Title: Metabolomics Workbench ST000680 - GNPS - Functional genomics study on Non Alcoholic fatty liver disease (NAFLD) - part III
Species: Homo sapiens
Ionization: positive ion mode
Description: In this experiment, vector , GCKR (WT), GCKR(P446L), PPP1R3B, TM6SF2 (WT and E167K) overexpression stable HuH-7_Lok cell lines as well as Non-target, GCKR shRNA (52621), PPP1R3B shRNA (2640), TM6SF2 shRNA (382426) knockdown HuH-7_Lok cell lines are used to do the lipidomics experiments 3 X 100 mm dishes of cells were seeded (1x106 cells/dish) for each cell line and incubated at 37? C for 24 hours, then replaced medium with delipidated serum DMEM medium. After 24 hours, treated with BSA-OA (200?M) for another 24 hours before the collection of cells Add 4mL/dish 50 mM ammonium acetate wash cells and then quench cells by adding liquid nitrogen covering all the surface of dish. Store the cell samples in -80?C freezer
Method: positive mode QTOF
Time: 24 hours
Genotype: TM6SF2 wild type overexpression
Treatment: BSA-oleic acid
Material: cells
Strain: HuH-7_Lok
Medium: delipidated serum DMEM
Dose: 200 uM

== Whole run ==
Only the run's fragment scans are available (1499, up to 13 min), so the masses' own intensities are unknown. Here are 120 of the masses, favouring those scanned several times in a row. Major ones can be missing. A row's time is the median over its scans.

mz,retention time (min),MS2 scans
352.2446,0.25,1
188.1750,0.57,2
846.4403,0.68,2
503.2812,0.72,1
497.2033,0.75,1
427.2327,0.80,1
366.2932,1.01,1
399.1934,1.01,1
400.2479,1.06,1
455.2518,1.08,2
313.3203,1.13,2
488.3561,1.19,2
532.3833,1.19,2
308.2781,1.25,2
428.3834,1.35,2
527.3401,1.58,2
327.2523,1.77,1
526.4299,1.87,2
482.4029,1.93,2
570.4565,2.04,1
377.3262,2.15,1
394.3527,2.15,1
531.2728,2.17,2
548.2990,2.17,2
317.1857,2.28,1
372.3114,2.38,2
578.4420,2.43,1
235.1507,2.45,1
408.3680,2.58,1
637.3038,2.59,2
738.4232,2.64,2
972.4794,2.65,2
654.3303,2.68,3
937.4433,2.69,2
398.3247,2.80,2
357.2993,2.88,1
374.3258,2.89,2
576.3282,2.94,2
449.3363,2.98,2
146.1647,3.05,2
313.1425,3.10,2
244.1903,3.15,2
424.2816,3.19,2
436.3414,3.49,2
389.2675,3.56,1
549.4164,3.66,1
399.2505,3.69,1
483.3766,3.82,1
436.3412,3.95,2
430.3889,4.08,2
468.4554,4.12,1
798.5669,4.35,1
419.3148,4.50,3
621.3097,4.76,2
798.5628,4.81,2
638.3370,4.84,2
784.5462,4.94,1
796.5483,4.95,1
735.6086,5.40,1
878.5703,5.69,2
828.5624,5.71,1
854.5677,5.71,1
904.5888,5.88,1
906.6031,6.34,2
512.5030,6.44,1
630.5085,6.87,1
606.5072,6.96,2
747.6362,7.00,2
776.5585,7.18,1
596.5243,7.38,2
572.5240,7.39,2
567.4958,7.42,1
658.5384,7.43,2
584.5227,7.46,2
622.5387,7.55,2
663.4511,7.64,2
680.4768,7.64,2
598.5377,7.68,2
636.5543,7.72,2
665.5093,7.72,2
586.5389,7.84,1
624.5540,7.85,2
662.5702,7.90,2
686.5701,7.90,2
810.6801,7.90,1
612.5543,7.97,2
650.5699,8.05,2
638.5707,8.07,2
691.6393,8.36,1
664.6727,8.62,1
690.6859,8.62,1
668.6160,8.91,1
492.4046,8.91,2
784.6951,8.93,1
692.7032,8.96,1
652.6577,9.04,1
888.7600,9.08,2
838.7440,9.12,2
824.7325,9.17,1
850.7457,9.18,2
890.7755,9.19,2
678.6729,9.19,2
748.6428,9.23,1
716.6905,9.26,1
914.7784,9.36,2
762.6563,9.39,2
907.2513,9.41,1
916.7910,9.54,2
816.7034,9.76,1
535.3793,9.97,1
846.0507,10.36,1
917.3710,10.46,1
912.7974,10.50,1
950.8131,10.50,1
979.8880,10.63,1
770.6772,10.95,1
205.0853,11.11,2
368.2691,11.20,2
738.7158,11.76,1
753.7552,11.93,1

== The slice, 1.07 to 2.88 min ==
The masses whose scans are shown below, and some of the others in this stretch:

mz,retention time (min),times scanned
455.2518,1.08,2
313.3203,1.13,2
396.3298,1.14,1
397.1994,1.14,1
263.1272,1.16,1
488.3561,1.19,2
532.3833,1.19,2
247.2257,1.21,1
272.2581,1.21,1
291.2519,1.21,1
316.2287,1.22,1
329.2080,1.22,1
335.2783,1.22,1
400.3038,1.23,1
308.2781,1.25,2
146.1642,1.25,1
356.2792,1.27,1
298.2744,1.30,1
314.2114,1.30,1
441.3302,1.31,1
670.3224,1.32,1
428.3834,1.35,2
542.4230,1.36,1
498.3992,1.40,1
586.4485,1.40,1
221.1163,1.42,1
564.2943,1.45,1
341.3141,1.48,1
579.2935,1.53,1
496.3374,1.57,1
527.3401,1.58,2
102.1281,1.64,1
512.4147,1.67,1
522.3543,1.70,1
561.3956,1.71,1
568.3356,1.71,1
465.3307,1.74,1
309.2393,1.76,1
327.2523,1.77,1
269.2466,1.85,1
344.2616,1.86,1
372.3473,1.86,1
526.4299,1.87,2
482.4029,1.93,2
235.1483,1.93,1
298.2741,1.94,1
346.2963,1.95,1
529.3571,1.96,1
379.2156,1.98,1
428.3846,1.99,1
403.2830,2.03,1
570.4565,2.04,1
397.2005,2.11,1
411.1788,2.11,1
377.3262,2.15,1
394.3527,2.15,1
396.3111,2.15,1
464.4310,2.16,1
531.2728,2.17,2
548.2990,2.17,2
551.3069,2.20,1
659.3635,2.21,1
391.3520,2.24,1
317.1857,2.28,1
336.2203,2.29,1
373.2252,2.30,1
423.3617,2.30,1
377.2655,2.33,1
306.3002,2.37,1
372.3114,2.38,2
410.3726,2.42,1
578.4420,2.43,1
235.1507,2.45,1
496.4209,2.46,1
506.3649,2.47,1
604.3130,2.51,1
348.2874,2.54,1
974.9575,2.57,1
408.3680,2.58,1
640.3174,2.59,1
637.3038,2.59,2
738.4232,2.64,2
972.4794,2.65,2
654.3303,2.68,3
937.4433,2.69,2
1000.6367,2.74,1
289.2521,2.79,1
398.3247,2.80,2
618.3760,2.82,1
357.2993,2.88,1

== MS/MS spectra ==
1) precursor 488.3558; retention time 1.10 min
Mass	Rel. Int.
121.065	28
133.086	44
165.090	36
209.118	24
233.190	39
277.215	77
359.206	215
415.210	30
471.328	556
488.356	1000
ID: [M+NH4]+ of C26H46O7, probably CC(C)(C)CC(C)(C)c1ccc(OCCOCCOCCOCCOCCOCCO)cc1. (p = 0.78).
Peak assignments:
488.356 precursor
471.328 C26H47O7+ loss of NH3
359.206 C18H31O7+ (piece *c1ccc(OCCOCCOCCOCCOCCOCCO)cc1)
233.190 C16H25O+ (piece *CCOc1ccc(C(C)(C)CC(C)(C)C)cc1)
209.118 C12H17O3+
165.090 C10H13O2+
121.065 C8H9O+
Possible structures for C26H46O7 [M+NH4]+ (probability):
CC(C)(C)CC(C)(C)c1ccc(OCCOCCOCCOCCOCCOCCO)cc1 78%
something else 22%

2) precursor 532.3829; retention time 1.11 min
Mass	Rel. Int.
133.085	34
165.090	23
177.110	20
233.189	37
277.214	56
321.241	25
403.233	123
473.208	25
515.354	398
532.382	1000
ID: [M+NH4]+ of C28H50O8, probably CC(C)(C)CC(C)(C)c1ccc(OCCOCCOCCOCCOCCOCCOCCO)cc1. (p = 0.75).
Peak assignments:
532.382 precursor
515.354 C28H51O8+ loss of NH3
403.233 C20H35O8+ (piece *c1ccc(OCCOCCOCCOCCOCCOCCOCCO)cc1)
233.189 C16H25O+ (piece *CCOc1ccc(C(C)(C)CC(C)(C)C)cc1)
165.090 C10H13O2+
Possible structures for C28H50O8 [M+NH4]+ (probability):
CC(C)(C)CC(C)(C)c1ccc(OCCOCCOCCOCCOCCOCCOCCO)cc1 75%
CCCCCC(C)(C)c1ccc(OCCOCCOCCOCCOCCOCCOCCO)cc1 4%
something else 21%

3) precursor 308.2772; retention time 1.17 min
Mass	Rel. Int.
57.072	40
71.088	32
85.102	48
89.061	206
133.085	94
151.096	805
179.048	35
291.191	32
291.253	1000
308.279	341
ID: Best ion formula, uncertain: C16H38NO4+. (p = 0.69).
Peak assignments:
308.279 precursor
291.253 C16H35O4+ loss of NH3
151.096 C6H15O4+ loss of C10H23N
85.102 C6H13+
Possible structures for C16H34O4 [M+NH4]+ (probability):
2-[2-(2-decoxyethoxy)ethoxy]ethanol, CCCCCCCCCCOCCOCCOCCO 20%
2-[2-[2-(3-methylnonoxy)ethoxy]ethoxy]ethanol, CCCCCCC(C)CCOCCOCCOCCO 4%
2-[2-[2-(8-methylnonoxy)ethoxy]ethoxy]ethanol, CC(C)CCCCCCCOCCOCCOCCO 4%
2-[2-[2-(2-methylnonoxy)ethoxy]ethoxy]ethanol, CCCCCCCC(C)COCCOCCOCCO 3%
something else 69%

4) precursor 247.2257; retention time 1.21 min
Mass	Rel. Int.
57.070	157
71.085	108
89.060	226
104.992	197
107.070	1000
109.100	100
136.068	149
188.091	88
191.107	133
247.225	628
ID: Likely formula C14H30O3 ([M+H]+, ion C14H31O3+). (p = 0.88).
Peak assignments:
247.225 precursor
107.070 C4H11O3+ loss of C10H20
71.085 C5H11+ loss of C9H20O3
57.070 C4H9+ loss of C10H22O3
Possible structures for C14H30O3 [M+H]+ (probability):
2-(2-decoxyethoxy)ethanol, CCCCCCCCCCOCCOCCO 13%
2-[2-(2-methylnonoxy)ethoxy]ethanol, CCCCCCCC(C)COCCOCCO 9%
2-[2-(3-methylnonoxy)ethoxy]ethanol, CCCCCCC(C)CCOCCOCCO 7%
2-(2-decan-3-yloxyethoxy)ethanol, CCCCCCCC(CC)OCCOCCO 4%
something else 67%

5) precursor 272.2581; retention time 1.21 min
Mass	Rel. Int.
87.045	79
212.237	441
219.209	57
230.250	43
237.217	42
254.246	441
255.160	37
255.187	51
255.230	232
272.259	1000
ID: Likely formula C16H33NO2 ([M+H]+, ion C16H34NO2+). This scan alone may not settle the call. (p = 0.87).
Peak assignments:
272.259 precursor
255.230 C16H31O2+ loss of NH3
254.246 C16H32NO+ loss of H2O
212.237 C14H30N+ loss of C2H4O2
87.045 C4H7O2+ loss of C12H27N

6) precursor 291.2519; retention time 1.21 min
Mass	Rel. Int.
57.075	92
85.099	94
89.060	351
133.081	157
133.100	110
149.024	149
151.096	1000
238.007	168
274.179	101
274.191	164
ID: Low-mass fragments fit 89.060 C4H9O2+. Possible markers: 89.060 (polyethylene glycol unit). Formula candidates: C16H35O4+ 0.42. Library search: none.

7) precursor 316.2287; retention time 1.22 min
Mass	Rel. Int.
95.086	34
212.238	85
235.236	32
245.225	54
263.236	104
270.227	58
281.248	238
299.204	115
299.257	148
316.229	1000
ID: Best ion formula, uncertain: C17H34NO2S+.

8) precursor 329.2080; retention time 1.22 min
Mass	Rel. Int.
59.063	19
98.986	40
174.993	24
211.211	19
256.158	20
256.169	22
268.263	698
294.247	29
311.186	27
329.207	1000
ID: Best ion formula, uncertain: C16H34KO4+. Another ion of the same compound would help confirm this.

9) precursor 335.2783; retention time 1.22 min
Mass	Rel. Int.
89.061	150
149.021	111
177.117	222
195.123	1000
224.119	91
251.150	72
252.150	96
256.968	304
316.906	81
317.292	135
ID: Likely formula C18H38O5 ([M+H]+, ion C18H39O5+). (p = 0.74).
Peak assignments:
195.123 C8H19O5+ loss of C10H20
Possible structures for C18H38O5 [M+H]+ (probability):
2-[2-[2-(2-decoxyethoxy)ethoxy]ethoxy]ethanol, CCCCCCCCCCOCCOCCOCCOCCO 29%
2-[2-[2-(2-decan-4-yloxyethoxy)ethoxy]ethoxy]ethanol, CCCCCCC(CCC)OCCOCCOCCOCCO 13%
2-[2-[2-[2-(3-methylnonoxy)ethoxy]ethoxy]ethoxy]ethanol, CCCCCCC(C)CCOCCOCCOCCOCCO 5%
2-[2-[2-(2-decan-5-yloxyethoxy)ethoxy]ethoxy]ethanol, CCCCCC(CCCC)OCCOCCOCCOCCO 4%
2-[2-[2-[2-(2-methylnonoxy)ethoxy]ethoxy]ethoxy]ethanol, CCCCCCCC(C)COCCOCCOCCOCCO 3%
something else 46%

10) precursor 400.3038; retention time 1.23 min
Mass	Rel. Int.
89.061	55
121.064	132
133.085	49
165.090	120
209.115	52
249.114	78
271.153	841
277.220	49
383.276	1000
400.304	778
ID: The ion is C22H42NO5+. This scan alone may not settle the call. (p = 0.96).
Peak assignments:
400.304 precursor
271.153 C14H23O5+ loss of C8H19N
165.090 C10H13O2+
121.064 C8H9O+

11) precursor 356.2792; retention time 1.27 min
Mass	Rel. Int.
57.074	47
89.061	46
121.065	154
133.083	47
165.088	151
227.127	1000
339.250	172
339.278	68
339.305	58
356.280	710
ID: The ion is C20H38NO4+. This scan alone may not settle the call. (p = 0.91).
Peak assignments:
356.280 precursor
339.250 C20H35O4+ loss of NH3
227.127 C12H19O4+ loss of C8H19N
121.065 C8H9O+

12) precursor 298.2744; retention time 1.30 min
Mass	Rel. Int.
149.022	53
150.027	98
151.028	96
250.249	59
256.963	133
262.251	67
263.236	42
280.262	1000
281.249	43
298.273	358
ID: Likely formula C18H35NO2 ([M+H]+, ion C18H36NO2+). (p = 0.95).
Peak assignments:
298.273 precursor
281.249 C18H33O2+ loss of NH3
280.262 C18H34NO+ loss of H2O
263.236 C18H31O+ loss of H2O + NH3
262.251 C18H32N+ loss of 2 H2O

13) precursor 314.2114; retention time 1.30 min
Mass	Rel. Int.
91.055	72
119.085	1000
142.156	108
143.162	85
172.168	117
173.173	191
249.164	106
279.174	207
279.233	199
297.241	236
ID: Neutral losses: H2O + NH3 to 279.174. Formula candidates: C20H28NO2+ 0.72. If right, neutral C20H27NO2, [M+H]+. Assuming C20H28NO2+: fragments: 279.174 C20H23O+, 249.164 C19H21+, 119.085 C9H11+, 91.055 C7H7+. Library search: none.

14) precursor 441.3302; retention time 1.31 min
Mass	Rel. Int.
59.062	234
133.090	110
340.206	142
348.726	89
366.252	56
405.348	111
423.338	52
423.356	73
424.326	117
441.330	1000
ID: Best ion formula, uncertain: C24H45N2O5+. Another ion of the same compound would help confirm this.

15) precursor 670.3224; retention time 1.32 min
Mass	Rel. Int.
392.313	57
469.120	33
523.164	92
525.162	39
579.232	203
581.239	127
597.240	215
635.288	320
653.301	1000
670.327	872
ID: Neutral losses: NH3 to 653.301, H2O + NH3 to 635.288. Formula: undetermined. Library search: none.

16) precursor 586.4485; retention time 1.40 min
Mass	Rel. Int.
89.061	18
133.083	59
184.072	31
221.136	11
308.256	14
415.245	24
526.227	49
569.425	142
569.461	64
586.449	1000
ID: The ion is C29H64NO10+. This scan alone may not settle the call.

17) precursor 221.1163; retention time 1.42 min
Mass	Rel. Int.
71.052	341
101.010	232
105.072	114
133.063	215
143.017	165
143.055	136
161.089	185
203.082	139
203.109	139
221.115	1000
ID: Formula: undetermined. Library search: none.

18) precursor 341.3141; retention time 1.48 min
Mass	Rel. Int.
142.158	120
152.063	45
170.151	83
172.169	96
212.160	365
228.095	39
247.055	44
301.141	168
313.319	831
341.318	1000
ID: Neutral losses: CO to 313.319. Low-mass fragments fit 142.158 C9H20N+. Formula: undetermined. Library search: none.

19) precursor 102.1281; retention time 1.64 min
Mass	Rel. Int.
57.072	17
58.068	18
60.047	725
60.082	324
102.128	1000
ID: Best ion formula, uncertain: C6H16N+.

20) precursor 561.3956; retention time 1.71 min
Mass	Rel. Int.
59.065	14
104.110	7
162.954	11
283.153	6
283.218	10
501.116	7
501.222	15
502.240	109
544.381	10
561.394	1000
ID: The ion is C28H58NaO9+. Another ion of the same compound would help confirm this.

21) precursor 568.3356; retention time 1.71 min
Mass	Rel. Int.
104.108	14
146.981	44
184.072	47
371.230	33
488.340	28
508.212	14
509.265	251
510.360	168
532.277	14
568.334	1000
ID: Likely the lipid LPC 20:3 (C28H52NO7P, [M+Na]+). This scan alone may not settle the call. (p = 0.81).
Peak assignments:
568.334 precursor
509.265 C25H43NaO7P+ loss of C3H9N
146.981 C2H5NaO4P+
104.108 C5H14NO+

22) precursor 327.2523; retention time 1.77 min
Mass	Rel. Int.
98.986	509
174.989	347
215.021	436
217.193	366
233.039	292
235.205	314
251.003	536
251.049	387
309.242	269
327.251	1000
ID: Best ion formula, uncertain: C19H35O4+.

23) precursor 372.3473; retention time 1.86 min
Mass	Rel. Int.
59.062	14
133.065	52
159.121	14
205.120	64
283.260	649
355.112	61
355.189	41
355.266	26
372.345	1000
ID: Best ion formula, uncertain: C22H46NO3+. This scan alone may not settle the call.

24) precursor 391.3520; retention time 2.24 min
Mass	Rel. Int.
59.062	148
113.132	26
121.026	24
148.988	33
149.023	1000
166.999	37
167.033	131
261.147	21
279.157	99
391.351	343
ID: The ion is C21H47N2O4+. Another ion of the same compound would help confirm this.

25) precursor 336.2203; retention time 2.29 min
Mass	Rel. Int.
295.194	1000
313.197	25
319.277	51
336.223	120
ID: Formula candidates: C16H34NO4S+ 0.31. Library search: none.

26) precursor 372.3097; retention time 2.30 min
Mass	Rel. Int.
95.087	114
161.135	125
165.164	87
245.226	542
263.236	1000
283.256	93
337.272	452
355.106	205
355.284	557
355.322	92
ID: [M+NH4]+ of MG 18:2, C21H38O4. (p = 0.95).
Peak assignments:
355.284 C21H39O4+ loss of NH3
337.272 C21H37O3+ loss of H2O + NH3
263.236 C18H31O+
245.226 C18H29+
165.164 C12H21+

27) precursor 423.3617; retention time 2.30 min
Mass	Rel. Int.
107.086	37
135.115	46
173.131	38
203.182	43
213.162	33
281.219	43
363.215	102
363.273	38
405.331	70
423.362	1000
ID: Best ion formula, uncertain: C30H47O+. Another ion of the same compound would help confirm this.

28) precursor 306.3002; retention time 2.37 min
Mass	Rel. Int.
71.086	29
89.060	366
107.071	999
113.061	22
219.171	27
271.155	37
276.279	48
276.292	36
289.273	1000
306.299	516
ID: Likely formula C17H36O3 ([M+NH4]+, ion C17H40NO3+). (p = 0.95). Class: Organooxygen compounds.
Peak assignments:
306.299 precursor
289.273 C17H37O3+ loss of NH3
107.071 C4H11O3+ loss of C13H29N
Possible structures for C17H36O3 [M+NH4]+ (probability):
2-(2-tridecoxyethoxy)ethanol, CCCCCCCCCCCCCOCCOCCO 44%
2-[2-(11-methyldodecoxy)ethoxy]ethanol, CC(C)CCCCCCCCCCOCCOCCO 3%
something else 53%

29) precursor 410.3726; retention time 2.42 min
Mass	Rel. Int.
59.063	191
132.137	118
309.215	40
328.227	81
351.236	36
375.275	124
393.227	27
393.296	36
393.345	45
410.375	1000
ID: Neutral losses: NH3 to 393.345. Low-mass fragments fit 132.137 C7H18NO+. Formula: undetermined. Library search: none.

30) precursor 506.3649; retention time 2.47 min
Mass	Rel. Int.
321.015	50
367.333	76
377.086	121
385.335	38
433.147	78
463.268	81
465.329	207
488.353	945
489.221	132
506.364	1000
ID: Neutral losses: H2O to 488.353. Formula candidates: C30H52NO3S+ 0.12. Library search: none.

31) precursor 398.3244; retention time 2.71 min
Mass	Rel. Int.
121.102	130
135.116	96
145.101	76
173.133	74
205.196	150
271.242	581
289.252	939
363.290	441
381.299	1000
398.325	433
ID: The ion is C23H44NO4+. (p = 1.00).
Peak assignments:
398.325 precursor
381.299 C23H41O4+ loss of NH3
363.290 C23H39O3+ loss of H2O + NH3
289.252 C20H33O+
271.242 C20H31+
205.196 C15H25+ loss of C8H19NO4
173.133 C13H17+
145.101 C11H13+
135.116 C10H15+
121.102 C9H13+

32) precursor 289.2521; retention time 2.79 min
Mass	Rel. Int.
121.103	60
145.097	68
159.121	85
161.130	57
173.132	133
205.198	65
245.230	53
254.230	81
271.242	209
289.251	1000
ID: Likely formula C20H32O ([M+H]+, ion C20H33O+).

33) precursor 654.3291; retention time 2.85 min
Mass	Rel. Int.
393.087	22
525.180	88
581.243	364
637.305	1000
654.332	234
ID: Tentatively CC(C)(C)c1ccc(OP2(=O)OCC3(CO2)COP(=O)(Oc2ccc(C(C)(C)C)cc2C(C)(C)C)OC3)c(C(C)(C)C)c1 (C33H50O8P2, [M+NH4]+). This scan alone may not settle the call. (p = 0.56).
Peak assignments:
654.332 precursor
637.305 C33H51O8P2+ loss of NH3
581.243 C29H43O8P2+ loss of C4H11N
525.180 C25H35O8P2+ loss of C8H19N
Possible structures for C33H50O8P2 [M+NH4]+ (probability):
CC(C)(C)c1ccc(OP2(=O)OCC3(CO2)COP(=O)(Oc2ccc(C(C)(C)C)cc2C(C)(C)C)OC3)c(C(C)(C)C)c1 56%
something else 44%

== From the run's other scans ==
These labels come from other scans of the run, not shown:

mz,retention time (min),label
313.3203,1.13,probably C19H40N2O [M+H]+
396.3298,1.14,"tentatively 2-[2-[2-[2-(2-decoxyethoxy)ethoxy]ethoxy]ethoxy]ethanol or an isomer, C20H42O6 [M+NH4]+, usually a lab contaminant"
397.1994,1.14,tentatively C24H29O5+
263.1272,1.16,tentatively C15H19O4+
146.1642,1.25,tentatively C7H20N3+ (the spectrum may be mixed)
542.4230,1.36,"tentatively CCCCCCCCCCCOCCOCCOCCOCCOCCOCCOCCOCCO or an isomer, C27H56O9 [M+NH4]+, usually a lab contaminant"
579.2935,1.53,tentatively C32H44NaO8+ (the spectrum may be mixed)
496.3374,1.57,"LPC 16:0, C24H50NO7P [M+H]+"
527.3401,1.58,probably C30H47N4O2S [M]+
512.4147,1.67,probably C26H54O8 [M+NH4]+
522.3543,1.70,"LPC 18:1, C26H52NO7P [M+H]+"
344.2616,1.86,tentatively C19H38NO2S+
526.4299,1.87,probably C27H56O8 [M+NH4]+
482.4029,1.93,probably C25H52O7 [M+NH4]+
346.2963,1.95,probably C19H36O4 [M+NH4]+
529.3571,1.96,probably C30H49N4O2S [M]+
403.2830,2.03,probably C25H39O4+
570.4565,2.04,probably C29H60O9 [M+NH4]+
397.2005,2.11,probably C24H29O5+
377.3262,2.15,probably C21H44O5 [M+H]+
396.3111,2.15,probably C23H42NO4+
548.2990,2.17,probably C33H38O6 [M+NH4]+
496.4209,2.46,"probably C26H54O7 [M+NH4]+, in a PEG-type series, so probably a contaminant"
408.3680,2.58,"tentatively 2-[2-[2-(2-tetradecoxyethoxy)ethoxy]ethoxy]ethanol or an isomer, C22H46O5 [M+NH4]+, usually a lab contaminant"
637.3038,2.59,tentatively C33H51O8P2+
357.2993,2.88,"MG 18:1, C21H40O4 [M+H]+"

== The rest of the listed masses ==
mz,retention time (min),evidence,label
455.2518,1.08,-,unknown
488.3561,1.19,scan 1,"likely CC(C)(C)CC(C)(C)c1ccc(OCCOCCOCCOCCOCCOCCO)cc1, C26H46O7 [M+NH4]+, usually a lab contaminant"
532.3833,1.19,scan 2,"likely CC(C)(C)CC(C)(C)c1ccc(OCCOCCOCCOCCOCCOCCOCCO)cc1, C28H50O8 [M+NH4]+, usually a lab contaminant"
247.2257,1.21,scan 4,probably C14H30O3 [M+H]+
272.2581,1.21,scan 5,probably C16H33NO2 [M+H]+
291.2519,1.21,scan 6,unknown
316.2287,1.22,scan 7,tentatively C17H34NO2S+
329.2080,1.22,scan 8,tentatively C16H34KO4+
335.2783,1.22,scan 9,probably C18H38O5 [M+H]+
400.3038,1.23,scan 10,"probably C22H42NO5+, in a PEG-type series, so probably a contaminant"
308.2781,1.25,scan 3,"tentatively C16H38NO4+, in a PEG-type series, so probably a contaminant"
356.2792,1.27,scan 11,"probably C20H38NO4+, in a PEG-type series, so probably a contaminant"
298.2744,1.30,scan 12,probably C18H35NO2 [M+H]+
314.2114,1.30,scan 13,unknown
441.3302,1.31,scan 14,tentatively C24H45N2O5+
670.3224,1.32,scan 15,unknown
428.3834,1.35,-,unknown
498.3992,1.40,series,"likely a PEG-type polymer or detergent, one of a series 44.026 Da apart in neutral mass"
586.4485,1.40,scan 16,"probably C29H64NO10+, in a PEG-type series, so probably a contaminant"
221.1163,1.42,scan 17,unknown
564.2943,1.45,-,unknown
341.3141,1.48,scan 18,unknown
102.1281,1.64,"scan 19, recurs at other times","tentatively C6H16N+ (perhaps background, or a peak's tail)"
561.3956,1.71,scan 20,probably C28H58NaO9+
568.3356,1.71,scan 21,"likely LPC 20:3, C28H52NO7P [M+Na]+"
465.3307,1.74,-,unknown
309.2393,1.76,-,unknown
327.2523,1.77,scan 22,tentatively C19H35O4+
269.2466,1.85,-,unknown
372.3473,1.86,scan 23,tentatively C22H46NO3+
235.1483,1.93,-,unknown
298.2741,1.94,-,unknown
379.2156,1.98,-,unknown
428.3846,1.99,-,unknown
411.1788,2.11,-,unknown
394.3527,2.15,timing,probably [M+NH4]+ of the molecule that gives 377.3262 (C21H44O5)
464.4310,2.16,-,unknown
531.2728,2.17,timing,probably [M+H]+ of the molecule that gives 548.2990 (C33H38O6)
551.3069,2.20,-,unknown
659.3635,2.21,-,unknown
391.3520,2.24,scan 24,probably C21H47N2O4+
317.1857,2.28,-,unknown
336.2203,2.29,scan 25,unknown
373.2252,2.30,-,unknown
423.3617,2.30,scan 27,tentatively C30H47O+
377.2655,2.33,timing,probably [M+Na]+ of the molecule that gives 372.3114 (MG 18:2)
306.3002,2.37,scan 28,probably C17H36O3 [M+NH4]+
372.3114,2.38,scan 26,"MG 18:2, C21H38O4 [M+NH4]+"
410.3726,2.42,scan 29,unknown
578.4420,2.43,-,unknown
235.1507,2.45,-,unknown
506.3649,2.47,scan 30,unknown
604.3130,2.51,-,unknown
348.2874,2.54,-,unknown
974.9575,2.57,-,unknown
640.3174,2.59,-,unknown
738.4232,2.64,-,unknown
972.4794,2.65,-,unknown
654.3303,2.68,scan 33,"tentatively CC(C)(C)c1ccc(OP2(=O)OCC3(CO2)COP(=O)(Oc2ccc(C(C)(C)C)cc2C(C)(C)C)OC3)c(C(C)(C)C)c1, C33H50O8P2 [M+NH4]+, usually a lab contaminant"
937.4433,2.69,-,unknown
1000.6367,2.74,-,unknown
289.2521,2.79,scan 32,probably C20H32O [M+H]+
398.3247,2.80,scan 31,C23H44NO4+
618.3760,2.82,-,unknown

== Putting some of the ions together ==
- At 2.15 min, 2 masses probably come from one molecule, C21H44O5: 377.3262 [M+H]+ and 394.3527 [M+NH4]+.
- At 2.17 min, 2 masses probably come from one molecule, C33H38O6: 548.2990 [M+NH4]+ and 531.2728 [M+H]+.
- At 2.38 min, 2 masses probably come from one molecule, MG 18:2 (C21H38O4): 372.3114 [M+NH4]+ and 377.2655 [M+Na]+.